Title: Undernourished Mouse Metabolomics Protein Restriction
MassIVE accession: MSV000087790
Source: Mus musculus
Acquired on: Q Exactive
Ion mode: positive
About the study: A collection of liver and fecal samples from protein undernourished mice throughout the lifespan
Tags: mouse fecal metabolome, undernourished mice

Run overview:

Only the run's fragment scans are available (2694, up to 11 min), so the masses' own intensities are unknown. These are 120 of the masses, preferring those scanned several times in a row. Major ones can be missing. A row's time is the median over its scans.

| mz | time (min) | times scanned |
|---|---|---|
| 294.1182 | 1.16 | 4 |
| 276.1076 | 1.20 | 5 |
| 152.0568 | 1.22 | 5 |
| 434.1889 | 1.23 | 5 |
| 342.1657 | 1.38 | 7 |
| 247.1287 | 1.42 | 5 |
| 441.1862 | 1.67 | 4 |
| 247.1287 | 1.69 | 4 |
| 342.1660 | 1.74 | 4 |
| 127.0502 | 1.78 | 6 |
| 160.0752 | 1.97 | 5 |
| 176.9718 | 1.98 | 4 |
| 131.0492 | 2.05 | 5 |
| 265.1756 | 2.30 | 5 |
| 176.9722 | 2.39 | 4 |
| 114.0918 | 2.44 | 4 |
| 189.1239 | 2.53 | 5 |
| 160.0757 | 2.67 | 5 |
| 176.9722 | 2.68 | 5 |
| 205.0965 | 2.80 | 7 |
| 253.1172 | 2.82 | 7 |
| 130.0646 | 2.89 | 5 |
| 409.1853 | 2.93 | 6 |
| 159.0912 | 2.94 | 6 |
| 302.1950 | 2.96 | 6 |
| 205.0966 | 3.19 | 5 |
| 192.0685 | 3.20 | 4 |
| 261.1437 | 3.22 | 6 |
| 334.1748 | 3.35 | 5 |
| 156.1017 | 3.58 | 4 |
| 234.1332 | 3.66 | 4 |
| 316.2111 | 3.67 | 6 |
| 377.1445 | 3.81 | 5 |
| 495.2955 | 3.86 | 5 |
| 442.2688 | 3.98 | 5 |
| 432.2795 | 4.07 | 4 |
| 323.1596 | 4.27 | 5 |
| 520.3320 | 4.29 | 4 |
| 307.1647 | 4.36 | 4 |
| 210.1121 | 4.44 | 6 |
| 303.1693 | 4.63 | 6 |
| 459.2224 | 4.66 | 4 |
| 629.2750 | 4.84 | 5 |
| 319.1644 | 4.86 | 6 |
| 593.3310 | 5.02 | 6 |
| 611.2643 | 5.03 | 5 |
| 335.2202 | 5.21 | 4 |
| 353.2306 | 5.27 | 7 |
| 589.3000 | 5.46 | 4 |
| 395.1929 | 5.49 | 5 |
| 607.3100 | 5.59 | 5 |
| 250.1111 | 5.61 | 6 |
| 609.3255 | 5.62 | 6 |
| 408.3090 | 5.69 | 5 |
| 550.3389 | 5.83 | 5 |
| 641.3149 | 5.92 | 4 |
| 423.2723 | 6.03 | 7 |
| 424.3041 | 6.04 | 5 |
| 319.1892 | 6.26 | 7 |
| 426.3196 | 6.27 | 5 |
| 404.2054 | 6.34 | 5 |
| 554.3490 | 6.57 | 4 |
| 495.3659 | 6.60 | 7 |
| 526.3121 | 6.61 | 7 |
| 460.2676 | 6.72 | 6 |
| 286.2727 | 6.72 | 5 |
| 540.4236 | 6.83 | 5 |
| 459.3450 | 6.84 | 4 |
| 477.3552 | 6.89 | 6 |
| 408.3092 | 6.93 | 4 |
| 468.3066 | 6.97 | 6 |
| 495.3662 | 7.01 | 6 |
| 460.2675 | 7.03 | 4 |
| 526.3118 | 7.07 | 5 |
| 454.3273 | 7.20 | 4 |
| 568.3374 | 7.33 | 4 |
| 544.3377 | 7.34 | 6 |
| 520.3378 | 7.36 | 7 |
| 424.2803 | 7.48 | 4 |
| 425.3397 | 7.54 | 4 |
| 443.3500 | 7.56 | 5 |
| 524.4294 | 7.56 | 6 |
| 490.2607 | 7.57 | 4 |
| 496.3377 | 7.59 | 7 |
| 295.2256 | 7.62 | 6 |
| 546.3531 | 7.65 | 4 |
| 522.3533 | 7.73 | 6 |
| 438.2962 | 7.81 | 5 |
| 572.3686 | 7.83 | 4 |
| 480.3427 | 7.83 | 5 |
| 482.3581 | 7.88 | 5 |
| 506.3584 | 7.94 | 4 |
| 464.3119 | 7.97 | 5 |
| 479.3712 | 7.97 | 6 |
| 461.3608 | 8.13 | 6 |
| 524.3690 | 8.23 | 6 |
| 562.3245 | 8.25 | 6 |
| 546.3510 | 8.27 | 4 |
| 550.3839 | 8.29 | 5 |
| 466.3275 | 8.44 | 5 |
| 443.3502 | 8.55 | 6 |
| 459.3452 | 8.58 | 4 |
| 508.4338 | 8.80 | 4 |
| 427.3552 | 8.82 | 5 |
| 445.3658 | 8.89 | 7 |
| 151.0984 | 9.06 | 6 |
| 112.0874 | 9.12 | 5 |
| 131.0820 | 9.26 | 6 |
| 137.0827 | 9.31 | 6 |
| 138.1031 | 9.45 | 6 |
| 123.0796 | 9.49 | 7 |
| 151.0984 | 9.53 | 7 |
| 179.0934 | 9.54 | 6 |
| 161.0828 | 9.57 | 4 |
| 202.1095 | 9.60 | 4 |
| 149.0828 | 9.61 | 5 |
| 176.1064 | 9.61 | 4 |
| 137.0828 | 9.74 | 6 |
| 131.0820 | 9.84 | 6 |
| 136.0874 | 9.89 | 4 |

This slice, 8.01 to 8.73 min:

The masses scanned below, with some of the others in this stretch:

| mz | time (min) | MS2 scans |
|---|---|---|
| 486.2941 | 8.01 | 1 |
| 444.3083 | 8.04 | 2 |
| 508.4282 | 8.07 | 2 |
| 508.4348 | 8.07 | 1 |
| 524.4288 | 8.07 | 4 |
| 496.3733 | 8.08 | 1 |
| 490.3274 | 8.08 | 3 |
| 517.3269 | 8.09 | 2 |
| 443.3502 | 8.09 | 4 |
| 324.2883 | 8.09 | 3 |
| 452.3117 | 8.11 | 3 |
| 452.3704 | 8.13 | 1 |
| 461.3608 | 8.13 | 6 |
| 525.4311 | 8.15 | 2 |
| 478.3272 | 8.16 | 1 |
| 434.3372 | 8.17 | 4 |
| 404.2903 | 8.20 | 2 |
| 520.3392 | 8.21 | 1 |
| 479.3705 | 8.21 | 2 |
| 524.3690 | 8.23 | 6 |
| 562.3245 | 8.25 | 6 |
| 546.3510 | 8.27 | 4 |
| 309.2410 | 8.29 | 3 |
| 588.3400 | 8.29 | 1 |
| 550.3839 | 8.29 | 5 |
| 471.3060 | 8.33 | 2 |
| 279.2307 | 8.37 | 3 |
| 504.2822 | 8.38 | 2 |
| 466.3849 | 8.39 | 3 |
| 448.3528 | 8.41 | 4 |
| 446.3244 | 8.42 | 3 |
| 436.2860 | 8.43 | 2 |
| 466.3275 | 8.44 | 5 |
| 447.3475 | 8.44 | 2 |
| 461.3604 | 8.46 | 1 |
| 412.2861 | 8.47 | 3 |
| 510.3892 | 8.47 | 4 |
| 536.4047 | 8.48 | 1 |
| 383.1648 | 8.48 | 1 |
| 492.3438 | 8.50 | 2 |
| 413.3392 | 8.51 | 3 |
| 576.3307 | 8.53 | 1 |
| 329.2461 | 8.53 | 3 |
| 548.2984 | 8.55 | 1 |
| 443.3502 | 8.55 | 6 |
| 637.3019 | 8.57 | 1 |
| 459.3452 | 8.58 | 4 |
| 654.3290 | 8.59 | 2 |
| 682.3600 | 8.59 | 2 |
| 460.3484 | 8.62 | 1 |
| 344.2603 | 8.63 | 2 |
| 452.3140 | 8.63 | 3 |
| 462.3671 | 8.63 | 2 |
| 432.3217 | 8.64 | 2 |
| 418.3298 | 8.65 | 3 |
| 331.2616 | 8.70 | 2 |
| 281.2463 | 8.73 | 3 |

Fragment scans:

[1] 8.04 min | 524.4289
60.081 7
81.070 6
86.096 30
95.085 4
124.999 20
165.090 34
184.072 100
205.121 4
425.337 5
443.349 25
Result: Small ions: 86.096 C5H12N+, 81.070 C6H9+, 60.081 C3H10N+.

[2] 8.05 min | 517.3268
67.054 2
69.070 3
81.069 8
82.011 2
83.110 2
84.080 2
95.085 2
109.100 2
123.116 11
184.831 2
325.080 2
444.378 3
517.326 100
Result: Small ions: 123.116 C9H15+, 109.100 C8H13+, 95.085 C7H11+, 84.080 C5H10N+, 81.069 C6H9+, 69.070 C5H9+, 67.054 C5H7+. Tentative formulas, best first: C29H45N2O6+ 0.09.

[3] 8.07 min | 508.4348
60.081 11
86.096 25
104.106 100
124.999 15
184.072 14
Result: Ion formula probably C31H58NO4+. This scan alone may not settle the call.

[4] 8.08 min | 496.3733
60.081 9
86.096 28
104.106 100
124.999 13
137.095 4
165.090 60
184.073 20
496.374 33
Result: Tentatively the lipid LPC O-17:0 (C25H54NO6P, [M+H]+).
Fragment ions: 60.081 C3H10N+ | 86.096 C5H12N+ | 104.106 C5H14NO+ | 124.999 C2H6O4P+ | 137.095 C9H13O+ | 165.090 C10H13O2+ | 184.073 C5H15NO4P+ | 496.374 precursor

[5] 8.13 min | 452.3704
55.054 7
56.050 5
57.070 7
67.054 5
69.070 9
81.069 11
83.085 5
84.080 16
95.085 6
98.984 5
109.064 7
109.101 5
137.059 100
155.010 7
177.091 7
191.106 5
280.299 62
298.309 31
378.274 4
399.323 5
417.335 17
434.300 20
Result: Ion formula probably C27H50NO4+.
Fragment ions: 55.054 C4H7+ | 57.070 C4H9+ | 67.054 C5H7+ | 69.070 C5H9+ | 81.069 C6H9+ | 83.085 C6H11+ | 95.085 C7H11+ | 109.064 C7H9O+ | 109.101 C8H13+ | 137.059 C8H9O2+ | 177.091 C11H13O2+ | 191.106 C12H15O2+ | 280.299 C19H38N+ | 298.309 C19H40NO+ | 399.323 C27H43O2+ | 417.335 C27H45O3+

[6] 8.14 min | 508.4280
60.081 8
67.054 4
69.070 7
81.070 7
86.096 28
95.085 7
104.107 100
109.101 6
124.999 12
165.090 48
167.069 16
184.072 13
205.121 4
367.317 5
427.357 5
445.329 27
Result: Small ions: 109.101 C8H13+, 104.107 C5H14NO+, 95.085 C7H11+, 86.096 C5H12N+, 81.070 C6H9+, 69.070 C5H9+, 60.081 C3H10N+.

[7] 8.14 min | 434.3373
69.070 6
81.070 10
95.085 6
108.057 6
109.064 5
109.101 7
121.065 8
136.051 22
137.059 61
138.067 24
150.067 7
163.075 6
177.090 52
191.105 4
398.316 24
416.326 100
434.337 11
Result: Precursor loses H2O to 416.326, 2 H2O to 398.316. Tentative formulas, best first: C25H44N3O3+ 0.79. If right, neutral C25H43N3O3, [M+H]+. If C25H44N3O3+: peaks explained: 416.326 C25H42N3O2+, 398.316 C25H40N3O+, 191.105 C12H15O2+, 177.090 C11H13O2+, 163.075 C10H11O2+, 137.059 C8H9O2+, 121.065 C8H9O+, 109.101 C8H13+, 109.064 C7H9O+, 95.085 C7H11+, 81.070 C6H9+, 69.070 C5H9+.

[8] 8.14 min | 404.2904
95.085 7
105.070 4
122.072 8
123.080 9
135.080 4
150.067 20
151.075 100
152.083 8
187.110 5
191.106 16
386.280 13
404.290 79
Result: Precursor loses H2O to 386.280. Tentative formulas, best first: C23H38N3O3+ 0.79; C22H43ClNO3+ 0.09. If right, neutral C23H37N3O3, [M+H]+. If C23H38N3O3+: fragment formulas: 386.280 C23H36N3O2+, 191.106 C12H15O2+, 187.110 C13H15O+, 151.075 C9H11O2+, 135.080 C9H11O+, 123.080 C8H11O+, 105.070 C8H9+, 95.085 C7H11+.

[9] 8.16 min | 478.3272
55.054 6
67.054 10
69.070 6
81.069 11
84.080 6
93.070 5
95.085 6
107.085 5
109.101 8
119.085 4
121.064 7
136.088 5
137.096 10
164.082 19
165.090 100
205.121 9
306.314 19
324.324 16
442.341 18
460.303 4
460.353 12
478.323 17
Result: Ion formula probably C24H49NO6P+. Another ion of the same compound would help confirm this.
Fragment ions: 55.054 C4H7+ | 67.054 C5H7+ | 69.070 C5H9+ | 81.069 C6H9+ | 84.080 C5H10N+ | 93.070 C7H9+ | 95.085 C7H11+ | 107.085 C8H11+ | 109.101 C8H13+ | 119.085 C9H11+ | 121.064 C8H9O+ | 137.096 C9H13O+ | 165.090 C10H13O2+ | 205.121 C13H17O2+ | 306.314 C21H40N+ | 324.324 C21H42NO+ | 478.323 precursor

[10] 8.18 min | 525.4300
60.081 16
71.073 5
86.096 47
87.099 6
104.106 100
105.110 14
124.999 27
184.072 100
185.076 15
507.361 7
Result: Small ions: 104.106 C5H14NO+, 86.096 C5H12N+, 60.081 C3H10N+.

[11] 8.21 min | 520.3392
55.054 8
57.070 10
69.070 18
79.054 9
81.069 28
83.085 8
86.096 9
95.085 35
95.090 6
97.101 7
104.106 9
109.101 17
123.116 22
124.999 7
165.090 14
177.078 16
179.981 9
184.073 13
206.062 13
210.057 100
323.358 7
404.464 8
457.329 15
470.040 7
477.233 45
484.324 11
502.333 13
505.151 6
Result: Small ions: 123.116 C9H15+, 109.101 C8H13+, 104.106 C5H14NO+, 97.101 C7H13+, 95.085 C7H11+, 86.096 C5H12N+, 83.085 C6H11+, 81.069 C6H9+, 79.054 C6H7+, 69.070 C5H9+, 57.070 C4H9+, 55.054 C4H7+.

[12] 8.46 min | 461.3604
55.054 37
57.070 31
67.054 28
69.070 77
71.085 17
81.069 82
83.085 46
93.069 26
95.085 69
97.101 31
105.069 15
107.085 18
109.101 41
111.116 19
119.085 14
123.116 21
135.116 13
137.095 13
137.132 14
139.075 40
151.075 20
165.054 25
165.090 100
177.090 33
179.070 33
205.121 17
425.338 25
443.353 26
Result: The ion is C29H49O4+. This scan alone may not settle the call.
Fragment ions: 55.054 C4H7+ | 57.070 C4H9+ | 67.054 C5H7+ | 69.070 C5H9+ | 71.085 C5H11+ | 81.069 C6H9+ | 83.085 C6H11+ | 93.069 C7H9+ | 95.085 C7H11+ | 97.101 C7H13+ | 105.069 C8H9+ | 107.085 C8H11+ | 109.101 C8H13+ | 111.116 C8H15+ | 119.085 C9H11+ | 123.116 C9H15+ | 135.116 C10H15+ | 137.095 C9H13O+ | 137.132 C10H17+ | 139.075 C8H11O2+ | 151.075 C9H11O2+ | 165.054 C9H9O3+ | 165.090 C10H13O2+ | 177.090 C11H13O2+ | 179.070 C10H11O3+ | 205.121 C13H17O2+ | 425.338 C29H45O2+

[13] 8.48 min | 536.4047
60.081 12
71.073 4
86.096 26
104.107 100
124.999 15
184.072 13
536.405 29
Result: Probably LPC O-20:1, C28H58NO6P, as [M+H]+.
Fragment ions: 60.081 C3H10N+ | 86.096 C5H12N+ | 104.107 C5H14NO+ | 124.999 C2H6O4P+ | 184.072 C5H15NO4P+ | 536.405 precursor

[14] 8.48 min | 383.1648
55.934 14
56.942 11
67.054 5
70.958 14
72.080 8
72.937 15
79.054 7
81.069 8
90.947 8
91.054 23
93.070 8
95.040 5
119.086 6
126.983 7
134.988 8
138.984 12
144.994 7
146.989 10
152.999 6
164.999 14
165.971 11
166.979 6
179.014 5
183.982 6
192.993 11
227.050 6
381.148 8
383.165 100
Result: Small ions: 119.086 C9H11+, 93.070 C7H9+, 91.054 C7H7+, 81.069 C6H9+, 79.054 C6H7+, 72.080 C4H10N+, 67.054 C5H7+.

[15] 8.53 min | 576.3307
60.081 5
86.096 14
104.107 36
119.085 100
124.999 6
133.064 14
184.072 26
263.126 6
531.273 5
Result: C30H51NNaO6S+; most likely C30H51NO6S as [M+Na]+. No structure assigned. Another ion of the same compound would help confirm this.
Fragment ions: 60.081 C3H10N+ | 86.096 C5H12N+ | 104.107 C5H14NO+ | 119.085 C9H11+ | 133.064 C9H9O+ | 263.126 C15H19O4+ | 531.273 C28H44NaO6S+

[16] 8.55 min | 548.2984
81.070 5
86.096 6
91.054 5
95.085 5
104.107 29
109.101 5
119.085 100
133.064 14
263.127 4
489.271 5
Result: Tentative formulas, best first: C33H42NO6+ 0.60; C26H47NO9P+ 0.19. If C33H42NO6+: assigned ions: 263.127 C15H19O4+, 133.064 C9H9O+, 119.085 C9H11+, 109.101 C8H13+, 104.107 C5H14NO+, 95.085 C7H11+, 91.054 C7H7+, 86.096 C5H12N+, 81.070 C6H9+.

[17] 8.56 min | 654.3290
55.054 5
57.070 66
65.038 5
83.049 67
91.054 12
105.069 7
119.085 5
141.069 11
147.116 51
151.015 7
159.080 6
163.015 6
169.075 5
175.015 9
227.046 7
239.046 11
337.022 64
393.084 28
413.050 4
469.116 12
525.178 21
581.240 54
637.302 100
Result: [M+NH4]+ of C33H50O8P2; best candidate, uncertain: CC(C)(C)c1ccc(OP2(=O)OCC3(CO2)COP(=O)(Oc2ccc(C(C)(C)C)cc2C(C)(C)C)OC3)c(C(C)(C)C)c1.
Candidates for C33H50O8P2 [M+NH4]+, with the chance of each: 51% CC(C)(C)c1ccc(OP2(=O)OCC3(CO2)COP(=O)(Oc2ccc(C(C)(C)C)cc2C(C)(C)C)OC3)c(C(C)(C)C)c1 | 49% something else
Fragment ions: 55.054 C4H7+ | 57.070 C4H9+ | 65.038 C5H5+ | 83.049 C5H7O+ | 91.054 C7H7+ | 105.069 C8H9+ | 119.085 C9H11+ | 141.069 C11H9+ | 147.116 C11H15+ | 151.015 C4H8O4P+ | 159.080 C11H11O+ | 163.015 C5H8O4P+ | 175.015 C6H8O4P+ | 227.046 C10H12O4P+ | 239.046 C11H12O4P+ | 337.022 C11H15O8P2+ | 393.084 C15H23O8P2+ | 469.116 C21H27O8P2+ | 525.178 C25H35O8P2+ | 581.240 C29H43O8P2+ | 637.302 C33H51O8P2+

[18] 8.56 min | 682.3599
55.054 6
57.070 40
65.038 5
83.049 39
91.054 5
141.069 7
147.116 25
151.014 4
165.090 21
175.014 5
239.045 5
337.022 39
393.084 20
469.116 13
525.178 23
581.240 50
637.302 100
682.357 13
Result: Precursor loses C2H7N to 637.302. Small ions: 147.116 C11H15+, 141.069 C11H9+, 57.070 C4H9+, 55.054 C4H7+.

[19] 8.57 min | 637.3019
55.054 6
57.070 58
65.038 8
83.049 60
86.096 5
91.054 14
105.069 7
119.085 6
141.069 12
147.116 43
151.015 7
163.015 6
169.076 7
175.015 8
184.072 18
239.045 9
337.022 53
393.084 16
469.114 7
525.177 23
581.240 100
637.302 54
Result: Comes out with scan 17, and the two masses fit one molecule, C33H50O8P2, as [M+NH4]+ there and [M+H]+ here. So this ion is probably C33H51O8P2+.
Fragment ions: 55.054 C4H7+ | 57.070 C4H9+ | 65.038 C5H5+ | 83.049 C5H7O+ | 91.054 C7H7+ | 105.069 C8H9+ | 119.085 C9H11+ | 141.069 C11H9+ | 147.116 C11H15+ | 151.015 C4H8O4P+ | 163.015 C5H8O4P+ | 175.015 C6H8O4P+ | 239.045 C11H12O4P+ | 337.022 C11H15O8P2+ | 393.084 C15H23O8P2+ | 469.114 C21H27O8P2+ | 525.177 C25H35O8P2+ | 581.240 C29H43O8P2+ | 637.302 precursor

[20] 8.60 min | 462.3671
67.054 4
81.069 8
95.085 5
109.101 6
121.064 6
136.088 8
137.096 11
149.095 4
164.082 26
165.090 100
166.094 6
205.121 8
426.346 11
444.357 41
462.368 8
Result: Precursor loses H2O to 444.357, 2 H2O to 426.346. Tentative formulas, best first: C27H48N3O3+ 0.88; C25H53NO4P+ 0.11. If right, neutral C27H47N3O3, [M+H]+. If C27H48N3O3+: assigned product ions: 444.357 C27H46N3O2+, 426.346 C27H44N3O+, 205.121 C13H17O2+, 165.090 C10H13O2+, 149.095 C10H13O+, 137.096 C9H13O+, 121.064 C8H9O+, 109.101 C8H13+, 95.085 C7H11+, 81.069 C6H9+, 67.054 C5H7+.

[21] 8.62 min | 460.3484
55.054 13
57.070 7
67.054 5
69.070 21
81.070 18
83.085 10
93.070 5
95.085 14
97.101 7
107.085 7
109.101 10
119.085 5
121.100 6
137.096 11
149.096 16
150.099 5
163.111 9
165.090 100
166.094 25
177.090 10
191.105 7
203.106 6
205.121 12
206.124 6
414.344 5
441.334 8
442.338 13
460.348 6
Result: The ion is C29H47O4+. The selected precursor is its M+1 isotope peak.

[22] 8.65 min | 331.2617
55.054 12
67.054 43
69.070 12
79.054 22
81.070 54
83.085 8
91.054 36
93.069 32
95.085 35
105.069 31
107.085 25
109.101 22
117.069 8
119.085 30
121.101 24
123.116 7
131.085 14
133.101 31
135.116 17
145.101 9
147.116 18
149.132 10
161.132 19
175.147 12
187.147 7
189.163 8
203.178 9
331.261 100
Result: Tentatively the lipid FA 22:4;O (C22H36O3, [M+H-H2O]+).
Fragment ions: 55.054 C4H7+ | 67.054 C5H7+ | 69.070 C5H9+ | 79.054 C6H7+ | 81.070 C6H9+ | 83.085 C6H11+ | 91.054 C7H7+ | 93.069 C7H9+ | 95.085 C7H11+ | 105.069 C8H9+ | 107.085 C8H11+ | 109.101 C8H13+ | 117.069 C9H9+ | 119.085 C9H11+ | 121.101 C9H13+ | 123.116 C9H15+ | 131.085 C10H11+ | 133.101 C10H13+ | 135.116 C10H15+ | 145.101 C11H13+ | 147.116 C11H15+ | 149.132 C11H17+ | 161.132 C12H17+ | 175.147 C13H19+ | 187.147 C14H19+ | 189.163 C14H21+ | 203.178 C15H23+ | 331.261 precursor

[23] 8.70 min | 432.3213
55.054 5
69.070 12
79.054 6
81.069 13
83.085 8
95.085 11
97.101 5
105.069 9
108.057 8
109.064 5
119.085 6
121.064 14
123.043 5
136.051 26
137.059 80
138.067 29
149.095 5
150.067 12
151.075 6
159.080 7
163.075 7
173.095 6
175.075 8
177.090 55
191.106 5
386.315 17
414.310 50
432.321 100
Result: Precursor loses H2O to 414.310, CH2O2 to 386.315. Tentative formulas, best first: C25H42N3O3+ 0.88. If right, neutral C25H41N3O3, [M+H]+. If C25H42N3O3+: assigned ions: 414.310 C25H40N3O2+, 386.315 C24H40N3O+, 191.106 C12H15O2+, 177.090 C11H13O2+, 175.075 C11H11O2+, 173.095 C12H13O+, 163.075 C10H11O2+, 159.080 C11H11O+, 151.075 C9H11O2+, 149.095 C10H13O+, 137.059 C8H9O2+, 123.043 C7H7O2+, 121.064 C8H9O+, 119.085 C9H11+, 109.064 C7H9O+, 105.069 C8H9+, 97.101 C7H13+, 95.085 C7H11+, 83.085 C6H11+, 81.069 C6H9+, 79.054 C6H7+, 69.070 C5H9+, 55.054 C4H7+.

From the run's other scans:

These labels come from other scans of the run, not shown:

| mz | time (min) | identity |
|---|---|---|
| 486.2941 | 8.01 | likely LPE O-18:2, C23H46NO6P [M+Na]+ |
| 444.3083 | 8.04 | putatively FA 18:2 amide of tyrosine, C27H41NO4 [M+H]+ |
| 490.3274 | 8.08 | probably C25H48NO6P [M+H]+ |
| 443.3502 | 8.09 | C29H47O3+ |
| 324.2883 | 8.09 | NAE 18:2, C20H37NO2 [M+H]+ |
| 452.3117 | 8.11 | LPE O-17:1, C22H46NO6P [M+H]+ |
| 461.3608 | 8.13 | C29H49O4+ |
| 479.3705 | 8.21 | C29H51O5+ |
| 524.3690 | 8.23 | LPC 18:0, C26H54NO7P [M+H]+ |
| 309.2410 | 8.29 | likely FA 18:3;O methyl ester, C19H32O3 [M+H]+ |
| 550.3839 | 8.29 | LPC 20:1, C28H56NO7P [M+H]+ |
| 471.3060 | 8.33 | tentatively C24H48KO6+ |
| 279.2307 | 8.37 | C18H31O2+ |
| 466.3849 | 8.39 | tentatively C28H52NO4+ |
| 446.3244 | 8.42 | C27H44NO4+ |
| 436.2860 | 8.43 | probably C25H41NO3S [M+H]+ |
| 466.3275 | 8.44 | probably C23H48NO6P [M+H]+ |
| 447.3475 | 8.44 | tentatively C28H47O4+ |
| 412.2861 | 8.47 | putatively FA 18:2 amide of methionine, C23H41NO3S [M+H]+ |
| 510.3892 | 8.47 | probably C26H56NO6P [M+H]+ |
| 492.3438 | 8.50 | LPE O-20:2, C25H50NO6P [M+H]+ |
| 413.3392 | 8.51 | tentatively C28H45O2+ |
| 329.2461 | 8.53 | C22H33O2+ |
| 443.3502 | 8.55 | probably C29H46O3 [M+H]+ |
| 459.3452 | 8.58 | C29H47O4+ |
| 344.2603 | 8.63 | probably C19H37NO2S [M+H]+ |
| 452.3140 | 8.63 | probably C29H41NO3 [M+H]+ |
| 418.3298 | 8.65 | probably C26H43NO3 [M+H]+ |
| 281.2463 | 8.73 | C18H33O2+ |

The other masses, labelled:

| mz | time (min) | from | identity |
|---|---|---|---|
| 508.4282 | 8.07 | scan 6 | unknown |
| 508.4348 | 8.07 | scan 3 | tentatively C31H58NO4+ |
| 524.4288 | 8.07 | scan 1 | unknown |
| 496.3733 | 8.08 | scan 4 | tentatively LPC O-17:0, C25H54NO6P [M+H]+ |
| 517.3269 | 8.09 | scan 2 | unknown |
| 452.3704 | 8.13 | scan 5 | tentatively C27H50NO4+ |
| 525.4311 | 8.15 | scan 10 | unknown |
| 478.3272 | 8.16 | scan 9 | tentatively C24H49NO6P+ |
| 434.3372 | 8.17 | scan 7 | unknown |
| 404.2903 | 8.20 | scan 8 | unknown |
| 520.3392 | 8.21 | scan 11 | unknown |
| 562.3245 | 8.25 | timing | probably [M+K]+ of the molecule that gives 524.3690 (LPC 18:0) |
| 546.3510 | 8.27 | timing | probably [M+Na]+ of the molecule that gives 524.3690 (LPC 18:0) |
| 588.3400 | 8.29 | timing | probably [M+K]+ of the molecule that gives 550.3839 (LPC 20:1) |
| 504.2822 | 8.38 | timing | probably [M+K]+ of the molecule that gives 466.3275 (C23H48NO6P) |
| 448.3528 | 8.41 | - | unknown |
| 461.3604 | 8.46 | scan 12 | probably C29H49O4+ |
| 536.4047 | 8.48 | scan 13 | likely LPC O-20:1, C28H58NO6P [M+H]+ |
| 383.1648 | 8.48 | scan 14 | unknown |
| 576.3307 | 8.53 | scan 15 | probably C30H51NO6S [M+Na]+ |
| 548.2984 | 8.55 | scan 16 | unknown |
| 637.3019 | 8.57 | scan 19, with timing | probably [M+H]+ of the molecule that gives 654.3290 (C33H50O8P2), usually a lab contaminant |
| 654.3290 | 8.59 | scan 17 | tentatively CC(C)(C)c1ccc(OP2(=O)OCC3(CO2)COP(=O)(Oc2ccc(C(C)(C)C)cc2C(C)(C)C)OC3)c(C(C)(C)C)c1, C33H50O8P2 [M+NH4]+, usually a lab contaminant |
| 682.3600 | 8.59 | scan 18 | unknown |
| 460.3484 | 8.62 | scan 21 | perhaps an isotope peak of C29H47O4+ |
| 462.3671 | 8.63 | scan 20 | unknown |
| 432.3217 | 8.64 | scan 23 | unknown |
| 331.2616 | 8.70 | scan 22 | tentatively FA 22:4;O, C22H36O3 [M+H-H2O]+ |

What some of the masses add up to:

- At 8.23 min, 3 masses probably come from one molecule, LPC 18:0 (C26H54NO7P): 524.3690 [M+H]+, 546.3510 [M+Na]+ and 562.3245 [M+K]+.
- At 8.29 min, 2 masses probably come from one molecule, LPC 20:1 (C28H56NO7P): 550.3839 [M+H]+ and 588.3400 [M+K]+.
- At 8.44 min, 2 masses probably come from one molecule, C23H48NO6P: 466.3275 [M+H]+ and 504.2822 [M+K]+.
- At 8.59 min, 2 masses probably come from one molecule, tentatively CC(C)(C)c1ccc(OP2(=O)OCC3(CO2)COP(=O)(Oc2ccc(C(C)(C)C)cc2C(C)(C)C)OC3)c(C(C)(C)C)c1 (C33H50O8P2), usually a lab contaminant: 654.3290 [M+NH4]+ and 637.3019 [M+H]+.